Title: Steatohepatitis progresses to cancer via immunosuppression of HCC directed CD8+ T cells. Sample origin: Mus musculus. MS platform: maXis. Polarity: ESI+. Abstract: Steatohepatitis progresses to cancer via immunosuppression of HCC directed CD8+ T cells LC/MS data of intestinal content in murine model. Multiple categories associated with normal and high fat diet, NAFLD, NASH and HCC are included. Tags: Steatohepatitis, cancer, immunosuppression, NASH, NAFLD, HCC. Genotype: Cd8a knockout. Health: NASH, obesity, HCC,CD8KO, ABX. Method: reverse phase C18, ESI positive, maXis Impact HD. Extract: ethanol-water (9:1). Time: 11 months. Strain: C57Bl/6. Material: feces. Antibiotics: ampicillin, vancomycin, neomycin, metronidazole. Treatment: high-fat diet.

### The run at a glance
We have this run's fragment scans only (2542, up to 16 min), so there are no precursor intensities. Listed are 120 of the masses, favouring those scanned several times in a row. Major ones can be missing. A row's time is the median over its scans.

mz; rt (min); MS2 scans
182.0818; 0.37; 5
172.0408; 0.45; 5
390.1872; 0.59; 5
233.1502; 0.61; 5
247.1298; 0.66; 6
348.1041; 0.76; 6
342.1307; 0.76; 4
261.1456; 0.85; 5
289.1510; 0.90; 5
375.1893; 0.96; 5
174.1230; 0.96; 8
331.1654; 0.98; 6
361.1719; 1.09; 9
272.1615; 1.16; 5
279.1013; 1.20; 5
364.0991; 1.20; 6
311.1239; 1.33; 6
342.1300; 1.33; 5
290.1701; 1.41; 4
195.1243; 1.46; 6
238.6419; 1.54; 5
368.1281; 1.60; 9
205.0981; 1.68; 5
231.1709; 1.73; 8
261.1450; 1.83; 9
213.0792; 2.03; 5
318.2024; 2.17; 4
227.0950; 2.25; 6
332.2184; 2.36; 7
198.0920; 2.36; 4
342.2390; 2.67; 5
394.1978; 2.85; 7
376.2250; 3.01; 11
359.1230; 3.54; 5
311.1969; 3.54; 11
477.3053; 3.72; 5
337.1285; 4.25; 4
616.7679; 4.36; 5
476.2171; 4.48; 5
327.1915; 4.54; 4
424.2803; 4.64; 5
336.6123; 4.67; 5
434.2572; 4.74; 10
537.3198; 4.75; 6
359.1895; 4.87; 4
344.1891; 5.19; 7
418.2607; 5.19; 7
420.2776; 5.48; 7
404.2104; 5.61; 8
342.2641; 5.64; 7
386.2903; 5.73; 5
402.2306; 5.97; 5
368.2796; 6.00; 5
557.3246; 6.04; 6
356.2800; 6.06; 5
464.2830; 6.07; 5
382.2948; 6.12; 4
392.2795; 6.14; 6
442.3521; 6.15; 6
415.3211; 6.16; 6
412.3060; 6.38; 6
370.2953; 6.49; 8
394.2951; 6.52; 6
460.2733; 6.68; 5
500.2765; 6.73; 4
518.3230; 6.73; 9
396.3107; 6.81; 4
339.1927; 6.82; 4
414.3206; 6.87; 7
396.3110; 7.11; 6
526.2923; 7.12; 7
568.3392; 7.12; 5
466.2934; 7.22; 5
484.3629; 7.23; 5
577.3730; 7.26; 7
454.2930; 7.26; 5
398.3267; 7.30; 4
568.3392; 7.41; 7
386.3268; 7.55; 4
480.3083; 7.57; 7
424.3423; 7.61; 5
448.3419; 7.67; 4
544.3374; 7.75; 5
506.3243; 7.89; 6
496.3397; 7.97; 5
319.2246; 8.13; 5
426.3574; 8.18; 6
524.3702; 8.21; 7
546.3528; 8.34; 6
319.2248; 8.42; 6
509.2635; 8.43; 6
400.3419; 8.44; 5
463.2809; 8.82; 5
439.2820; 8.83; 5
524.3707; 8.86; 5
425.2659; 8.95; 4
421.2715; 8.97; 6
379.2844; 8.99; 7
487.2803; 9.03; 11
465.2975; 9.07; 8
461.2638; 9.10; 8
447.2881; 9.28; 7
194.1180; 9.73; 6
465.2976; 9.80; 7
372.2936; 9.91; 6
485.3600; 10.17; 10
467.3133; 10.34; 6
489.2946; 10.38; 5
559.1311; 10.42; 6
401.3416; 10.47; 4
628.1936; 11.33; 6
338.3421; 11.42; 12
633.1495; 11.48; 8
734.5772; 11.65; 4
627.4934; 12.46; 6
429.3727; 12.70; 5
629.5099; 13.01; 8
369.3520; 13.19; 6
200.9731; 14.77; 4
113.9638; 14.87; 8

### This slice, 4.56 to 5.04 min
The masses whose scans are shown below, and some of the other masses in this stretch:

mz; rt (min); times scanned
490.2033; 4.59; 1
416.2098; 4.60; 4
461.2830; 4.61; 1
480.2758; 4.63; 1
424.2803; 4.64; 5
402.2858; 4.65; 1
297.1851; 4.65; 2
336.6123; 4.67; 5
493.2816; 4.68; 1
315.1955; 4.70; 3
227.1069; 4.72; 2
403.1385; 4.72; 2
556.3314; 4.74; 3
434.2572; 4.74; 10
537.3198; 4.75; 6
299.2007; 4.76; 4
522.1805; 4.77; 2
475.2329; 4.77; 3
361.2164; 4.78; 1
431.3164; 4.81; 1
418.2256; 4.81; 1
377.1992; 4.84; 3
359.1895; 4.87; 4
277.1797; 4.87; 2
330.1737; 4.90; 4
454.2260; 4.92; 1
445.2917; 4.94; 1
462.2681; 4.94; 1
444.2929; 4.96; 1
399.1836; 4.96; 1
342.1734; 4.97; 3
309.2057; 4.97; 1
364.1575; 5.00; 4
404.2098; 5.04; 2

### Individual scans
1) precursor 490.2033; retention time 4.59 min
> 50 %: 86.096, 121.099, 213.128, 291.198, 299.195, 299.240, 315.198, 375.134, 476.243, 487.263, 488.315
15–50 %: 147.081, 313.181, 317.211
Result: Small ions: 86.096 C5H12N+. Commonly read as 86.096 (leucine or isoleucine immonium), though other structures fit.

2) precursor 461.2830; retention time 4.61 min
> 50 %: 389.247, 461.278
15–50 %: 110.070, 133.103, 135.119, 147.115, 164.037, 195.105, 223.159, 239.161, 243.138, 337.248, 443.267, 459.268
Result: Not annotated.

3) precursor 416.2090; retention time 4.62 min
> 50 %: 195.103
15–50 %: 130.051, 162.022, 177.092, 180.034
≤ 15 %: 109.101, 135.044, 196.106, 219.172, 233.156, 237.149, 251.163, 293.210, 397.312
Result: Tentative formulas, best first: C20H34NO6S+, score 0.22.

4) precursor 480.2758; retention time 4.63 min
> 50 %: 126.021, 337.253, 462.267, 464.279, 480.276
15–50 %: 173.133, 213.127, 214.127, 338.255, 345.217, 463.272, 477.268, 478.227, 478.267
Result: Composition C26H42NO5S+; not identified further. A better scan would help confirm this.
Assigned peaks:
480.276 = C26H42NO5S+ precursor
462.267 = C26H40NO4S+ (H2O lost)
214.127 = C11H20NOS+
213.127 = C15H17O+
173.133 = C13H17+
126.021 = C2H8NO3S+

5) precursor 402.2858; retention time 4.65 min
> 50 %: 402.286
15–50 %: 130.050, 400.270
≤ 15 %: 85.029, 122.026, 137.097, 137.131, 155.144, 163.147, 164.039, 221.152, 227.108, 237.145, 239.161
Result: C21H40NO6+; most likely C21H39NO6 as [M+H]+. No structure assigned.
Assigned peaks:
402.286 = C21H40NO6+ precursor
239.161 = C14H23O3+
221.152 = C14H21O2+
163.147 = C12H19+
155.144 = C10H19O+
137.131 = C10H17+
137.097 = C9H13O+
130.050 = C5H8NO3+
85.029 = C4H5O2+

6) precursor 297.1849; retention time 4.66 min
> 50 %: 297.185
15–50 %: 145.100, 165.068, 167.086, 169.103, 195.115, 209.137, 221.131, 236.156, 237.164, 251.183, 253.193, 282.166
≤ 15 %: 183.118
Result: Mass differences fit CO2 to 253.193, C2H4O2 to 237.164.

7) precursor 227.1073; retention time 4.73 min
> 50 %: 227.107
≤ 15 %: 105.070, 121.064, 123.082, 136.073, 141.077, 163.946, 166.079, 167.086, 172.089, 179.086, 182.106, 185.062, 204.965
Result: Tentative formulas, best first: C15H15O2+, score 0.50. Assuming C15H15O2+: assigned product ions: 179.086 C14H11+, 167.086 C13H11+, 121.064 C8H9O+, 105.070 C8H9+. Mass differences fit C3H6 to 185.062, C2H4O2 to 167.086.

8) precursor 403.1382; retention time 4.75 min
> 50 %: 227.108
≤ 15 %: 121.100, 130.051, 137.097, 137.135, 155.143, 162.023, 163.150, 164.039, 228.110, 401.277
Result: C21H23O8+; most likely C21H22O8 as [M+H]+. No structure assigned.
Assigned peaks:
227.108 = C15H15O2+
137.097 = C9H13O+
121.100 = C9H13+

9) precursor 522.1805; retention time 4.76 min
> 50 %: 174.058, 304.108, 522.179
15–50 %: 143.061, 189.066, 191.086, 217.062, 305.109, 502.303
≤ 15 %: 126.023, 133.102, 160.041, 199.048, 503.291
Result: C26H28N5O5S+; most likely C26H27N5O5S as [M+H]+. No structure assigned. A better scan would help confirm this.
Assigned peaks:
522.179 = C26H28N5O5S+ precursor
189.066 = C10H9N2O2+
174.058 = C7H12NO2S+
143.061 = C9H7N2+
133.102 = C10H13+
126.023 = C2H8NO3S+

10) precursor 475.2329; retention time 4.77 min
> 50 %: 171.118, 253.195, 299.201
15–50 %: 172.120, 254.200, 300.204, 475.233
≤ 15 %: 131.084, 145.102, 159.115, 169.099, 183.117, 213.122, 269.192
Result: C26H35O8+; most likely C26H34O8 as [M+H]+. No structure assigned.
Assigned peaks:
475.233 = C26H35O8+ precursor
299.201 = C20H27O2+
269.192 = C19H25O+
253.195 = C19H25+
183.117 = C14H15+
171.118 = C13H15+
145.102 = C11H13+
131.084 = C10H11+

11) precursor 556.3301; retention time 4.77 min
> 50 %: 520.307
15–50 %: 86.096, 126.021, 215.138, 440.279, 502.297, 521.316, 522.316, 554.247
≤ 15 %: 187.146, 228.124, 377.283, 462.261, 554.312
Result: Composition C29H50NO7S+; not identified further. Likely class: Steroids and steroid derivatives. A better scan would help confirm this.
Assigned peaks:
520.307 = C29H46NO5S+ (2 H2O lost)
502.297 = C29H44NO4S+ (3 H2O lost)
377.283 = C27H37O+
228.124 = C11H18NO4+
187.146 = C14H19+
126.021 = C2H8NO3S+
86.096 = C5H12N+

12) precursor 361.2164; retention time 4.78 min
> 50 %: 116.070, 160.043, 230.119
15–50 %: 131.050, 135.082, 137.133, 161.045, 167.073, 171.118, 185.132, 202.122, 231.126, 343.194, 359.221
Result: Best ion formula, uncertain: C20H29N2O4+. A better scan would help confirm this.
Assigned peaks:
230.119 = C14H16NO2+
202.122 = C13H16NO+
185.132 = C14H17+
171.118 = C13H15+
137.133 = C10H17+
135.082 = C9H11O+
131.050 = C9H7O+
116.070 = C5H10NO2+

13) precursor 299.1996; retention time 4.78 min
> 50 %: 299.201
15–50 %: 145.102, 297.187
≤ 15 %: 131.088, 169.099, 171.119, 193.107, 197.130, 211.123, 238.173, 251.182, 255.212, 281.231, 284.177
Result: Best ion formula, uncertain: C20H27O2+.

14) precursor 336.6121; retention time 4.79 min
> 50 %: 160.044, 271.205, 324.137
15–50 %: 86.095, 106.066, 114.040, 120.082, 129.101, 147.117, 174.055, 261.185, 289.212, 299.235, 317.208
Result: Small ions: 106.066 C7H8N+, 86.095 C5H12N+. Commonly read as 86.095 (leucine or isoleucine immonium), though other structures fit.

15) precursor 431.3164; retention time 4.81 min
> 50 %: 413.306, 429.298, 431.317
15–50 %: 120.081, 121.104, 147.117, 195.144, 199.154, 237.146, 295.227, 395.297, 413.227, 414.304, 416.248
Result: Mass differences fit H2O to 413.306, 2 H2O to 395.297.

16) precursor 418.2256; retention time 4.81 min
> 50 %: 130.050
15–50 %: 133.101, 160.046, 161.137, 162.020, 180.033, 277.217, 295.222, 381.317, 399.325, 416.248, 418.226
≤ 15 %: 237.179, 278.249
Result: Composition C23H32NO6+; not identified further. A better scan would help confirm this.

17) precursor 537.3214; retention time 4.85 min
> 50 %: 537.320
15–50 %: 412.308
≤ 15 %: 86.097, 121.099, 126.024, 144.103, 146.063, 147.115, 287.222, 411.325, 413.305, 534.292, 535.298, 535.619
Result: C25H49N2O8S+; most likely C25H48N2O8S as [M+H]+. No structure assigned. A better scan would help confirm this.
Assigned peaks:
537.320 = C25H49N2O8S+ precursor
412.308 = C23H42NO5+
411.325 = C23H43N2O4+
287.222 = C16H31O4+
147.115 = C11H15+
146.063 = C6H12NOS+
144.103 = C7H14NO2+
121.099 = C9H13+
86.097 = C5H12N+
Chance of each structure for C25H48N2O8S [M+H]+:
C[N+](C)(C)CC(CC(=O)[O-])OC(=O)CCCCCCCCCCCCCCC(=O)NCCS(=O)(=O)O (in silico), p=16%
other, p=84%

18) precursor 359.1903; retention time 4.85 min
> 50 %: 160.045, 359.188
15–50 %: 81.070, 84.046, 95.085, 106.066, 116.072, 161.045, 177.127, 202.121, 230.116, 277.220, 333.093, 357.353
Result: Best ion formula, uncertain: C21H28ClN2O+. Another ion of the same compound would help confirm this.

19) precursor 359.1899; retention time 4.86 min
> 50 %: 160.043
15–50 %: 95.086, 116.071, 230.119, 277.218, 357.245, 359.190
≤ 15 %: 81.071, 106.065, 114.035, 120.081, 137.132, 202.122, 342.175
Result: Best ion formula, uncertain: C21H28ClN2O+. Another ion of the same compound would help confirm this.

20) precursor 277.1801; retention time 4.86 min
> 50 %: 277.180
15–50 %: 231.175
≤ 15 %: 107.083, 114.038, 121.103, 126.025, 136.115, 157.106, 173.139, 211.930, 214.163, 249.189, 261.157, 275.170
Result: Mass differences fit CH2O2 to 231.175. Small ions: 121.103 C9H13+.

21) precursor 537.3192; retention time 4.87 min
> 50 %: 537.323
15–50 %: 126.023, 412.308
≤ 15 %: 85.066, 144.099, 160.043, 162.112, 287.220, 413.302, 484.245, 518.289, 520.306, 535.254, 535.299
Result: C25H49N2O8S+; most likely C25H48N2O8S as [M+H]+. No structure assigned. A better scan would help confirm this.
Assigned peaks:
537.323 = C25H49N2O8S+ precursor
413.302 = C22H41N2O5+
412.308 = C23H42NO5+
287.220 = C16H31O4+
162.112 = C7H16NO3+
160.043 = C6H10NO2S+
126.023 = C2H8NO3S+
85.066 = C5H9O+
Chance of each structure for C25H48N2O8S [M+H]+:
C[N+](C)(C)CC(CC(=O)[O-])OC(=O)CCCCCCCCCCCCCCC(=O)NCCS(=O)(=O)O (in silico), p=18%
other, p=82%

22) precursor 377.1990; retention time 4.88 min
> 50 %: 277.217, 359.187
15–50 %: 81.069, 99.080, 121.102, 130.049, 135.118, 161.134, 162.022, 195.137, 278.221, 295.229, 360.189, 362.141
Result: C21H30ClN2O2+; most likely C21H29ClN2O2 as [M+H]+. No structure assigned. A better scan would help confirm this.
Assigned peaks:
359.187 = C21H28ClN2O+ (H2O lost)
277.217 = C18H29O2+ (C3HClN2 lost)
195.137 = C12H19O2+
161.134 = C12H17+
135.118 = C10H15+
121.102 = C9H13+
99.080 = C6H11O+
81.069 = C6H9+
Chance of each structure for C21H29ClN2O2 [M+H]+:
CNCC(O)c1ccc(Cl)c(C(=O)NCC23CC4CC(CC(C4)C2)C3)c1, p=24%
CC1(C)C2CCC1(C(O)CN1CCN(c3ccc(Cl)cc3)CC1)C(=O)C2, p=3%
other, p=73%

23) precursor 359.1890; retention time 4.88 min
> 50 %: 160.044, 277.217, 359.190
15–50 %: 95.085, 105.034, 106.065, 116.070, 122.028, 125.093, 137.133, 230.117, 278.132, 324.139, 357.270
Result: Small ions: 137.133 C10H17+, 116.070 C5H10NO2+.

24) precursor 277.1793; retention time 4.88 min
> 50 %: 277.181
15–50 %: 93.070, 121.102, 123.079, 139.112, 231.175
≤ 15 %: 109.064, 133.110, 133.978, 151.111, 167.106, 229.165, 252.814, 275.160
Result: Composition C17H25O3+; not identified further.
Assigned peaks:
277.181 = C17H25O3+ precursor
231.175 = C16H23O+ (CH2O2 lost)
167.106 = C10H15O2+
151.111 = C10H15O+
139.112 = C9H15O+
123.079 = C8H11O+
121.102 = C9H13+
109.064 = C7H9O+
93.070 = C7H9+
Chance of each structure for C17H24O3 [M+H]+:
13-Keto-8(14)-Podocarpen-18-oic acid, CC1(C(=O)O)CCCC2(C)C3CCC(=O)C=C3CCC12, p=19%
other, p=81%

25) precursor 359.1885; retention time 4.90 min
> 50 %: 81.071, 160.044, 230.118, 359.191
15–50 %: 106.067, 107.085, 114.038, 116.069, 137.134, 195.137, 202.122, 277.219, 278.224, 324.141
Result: Best ion formula, uncertain: C21H28ClN2O+. Another ion of the same compound would help confirm this.

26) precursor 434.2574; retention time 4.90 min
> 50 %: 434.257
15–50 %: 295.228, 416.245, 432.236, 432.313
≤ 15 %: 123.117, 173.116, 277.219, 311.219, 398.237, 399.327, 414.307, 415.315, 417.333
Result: Best ion formula, uncertain: C21H40NO6S+. The call may need more than this one scan.
Assigned peaks:
434.257 = C21H40NO6S+ precursor
416.245 = C21H38NO5S+ (H2O lost)
398.237 = C21H36NO4S+ (2 H2O lost)
311.219 = C18H31O4+
295.228 = C18H31O3+
173.116 = C9H17O3+
123.117 = C9H15+

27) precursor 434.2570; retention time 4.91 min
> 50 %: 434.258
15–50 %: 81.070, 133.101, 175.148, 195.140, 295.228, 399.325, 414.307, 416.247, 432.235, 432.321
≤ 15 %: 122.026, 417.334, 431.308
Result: Mass differences fit H2O to 416.247. Small ions: 81.070 C6H9+.

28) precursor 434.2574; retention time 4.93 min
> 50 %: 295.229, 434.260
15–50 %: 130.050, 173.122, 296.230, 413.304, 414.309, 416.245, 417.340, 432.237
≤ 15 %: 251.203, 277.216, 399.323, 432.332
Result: Mass differences fit H2O to 416.245.

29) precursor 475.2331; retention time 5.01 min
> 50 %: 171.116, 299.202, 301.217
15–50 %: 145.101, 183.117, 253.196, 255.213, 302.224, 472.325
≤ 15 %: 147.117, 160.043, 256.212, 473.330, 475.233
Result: Best ion formula, uncertain: C26H35O8+.
Assigned peaks:
475.233 = C26H35O8+ precursor
301.217 = C20H29O2+
299.202 = C20H27O2+
255.213 = C19H27+
253.196 = C19H25+
183.117 = C14H15+
171.116 = C13H15+
147.117 = C11H15+
145.101 = C11H13+

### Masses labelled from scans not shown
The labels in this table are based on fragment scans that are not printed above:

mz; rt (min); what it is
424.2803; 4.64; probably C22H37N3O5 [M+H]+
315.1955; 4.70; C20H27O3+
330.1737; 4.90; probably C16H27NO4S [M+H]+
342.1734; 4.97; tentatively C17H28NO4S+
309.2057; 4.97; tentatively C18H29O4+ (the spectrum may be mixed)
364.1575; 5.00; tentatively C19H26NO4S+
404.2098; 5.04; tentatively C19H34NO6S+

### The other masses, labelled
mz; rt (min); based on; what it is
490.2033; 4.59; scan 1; no label
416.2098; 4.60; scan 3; no label
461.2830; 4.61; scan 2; no label
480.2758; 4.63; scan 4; probably C26H42NO5S+
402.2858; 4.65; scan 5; probably C21H39NO6 [M+H]+
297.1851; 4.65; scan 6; no label
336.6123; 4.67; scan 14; no label
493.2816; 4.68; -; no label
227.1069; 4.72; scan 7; no label
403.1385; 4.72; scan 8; probably C21H22O8 [M+H]+
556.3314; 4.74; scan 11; probably C29H50NO7S+
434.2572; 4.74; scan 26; tentatively C21H40NO6S+
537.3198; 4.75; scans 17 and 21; probably C25H48N2O8S [M+H]+
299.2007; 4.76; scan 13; tentatively C20H27O2+
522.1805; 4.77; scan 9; probably C26H27N5O5S [M+H]+
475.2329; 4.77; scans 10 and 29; probably C26H34O8 [M+H]+
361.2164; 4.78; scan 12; tentatively C20H29N2O4+
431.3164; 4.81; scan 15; no label
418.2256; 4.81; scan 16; probably C23H32NO6+
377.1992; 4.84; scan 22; probably C21H29ClN2O2 [M+H]+
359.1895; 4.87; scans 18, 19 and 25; tentatively C21H28ClN2O+
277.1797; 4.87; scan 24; C17H25O3+
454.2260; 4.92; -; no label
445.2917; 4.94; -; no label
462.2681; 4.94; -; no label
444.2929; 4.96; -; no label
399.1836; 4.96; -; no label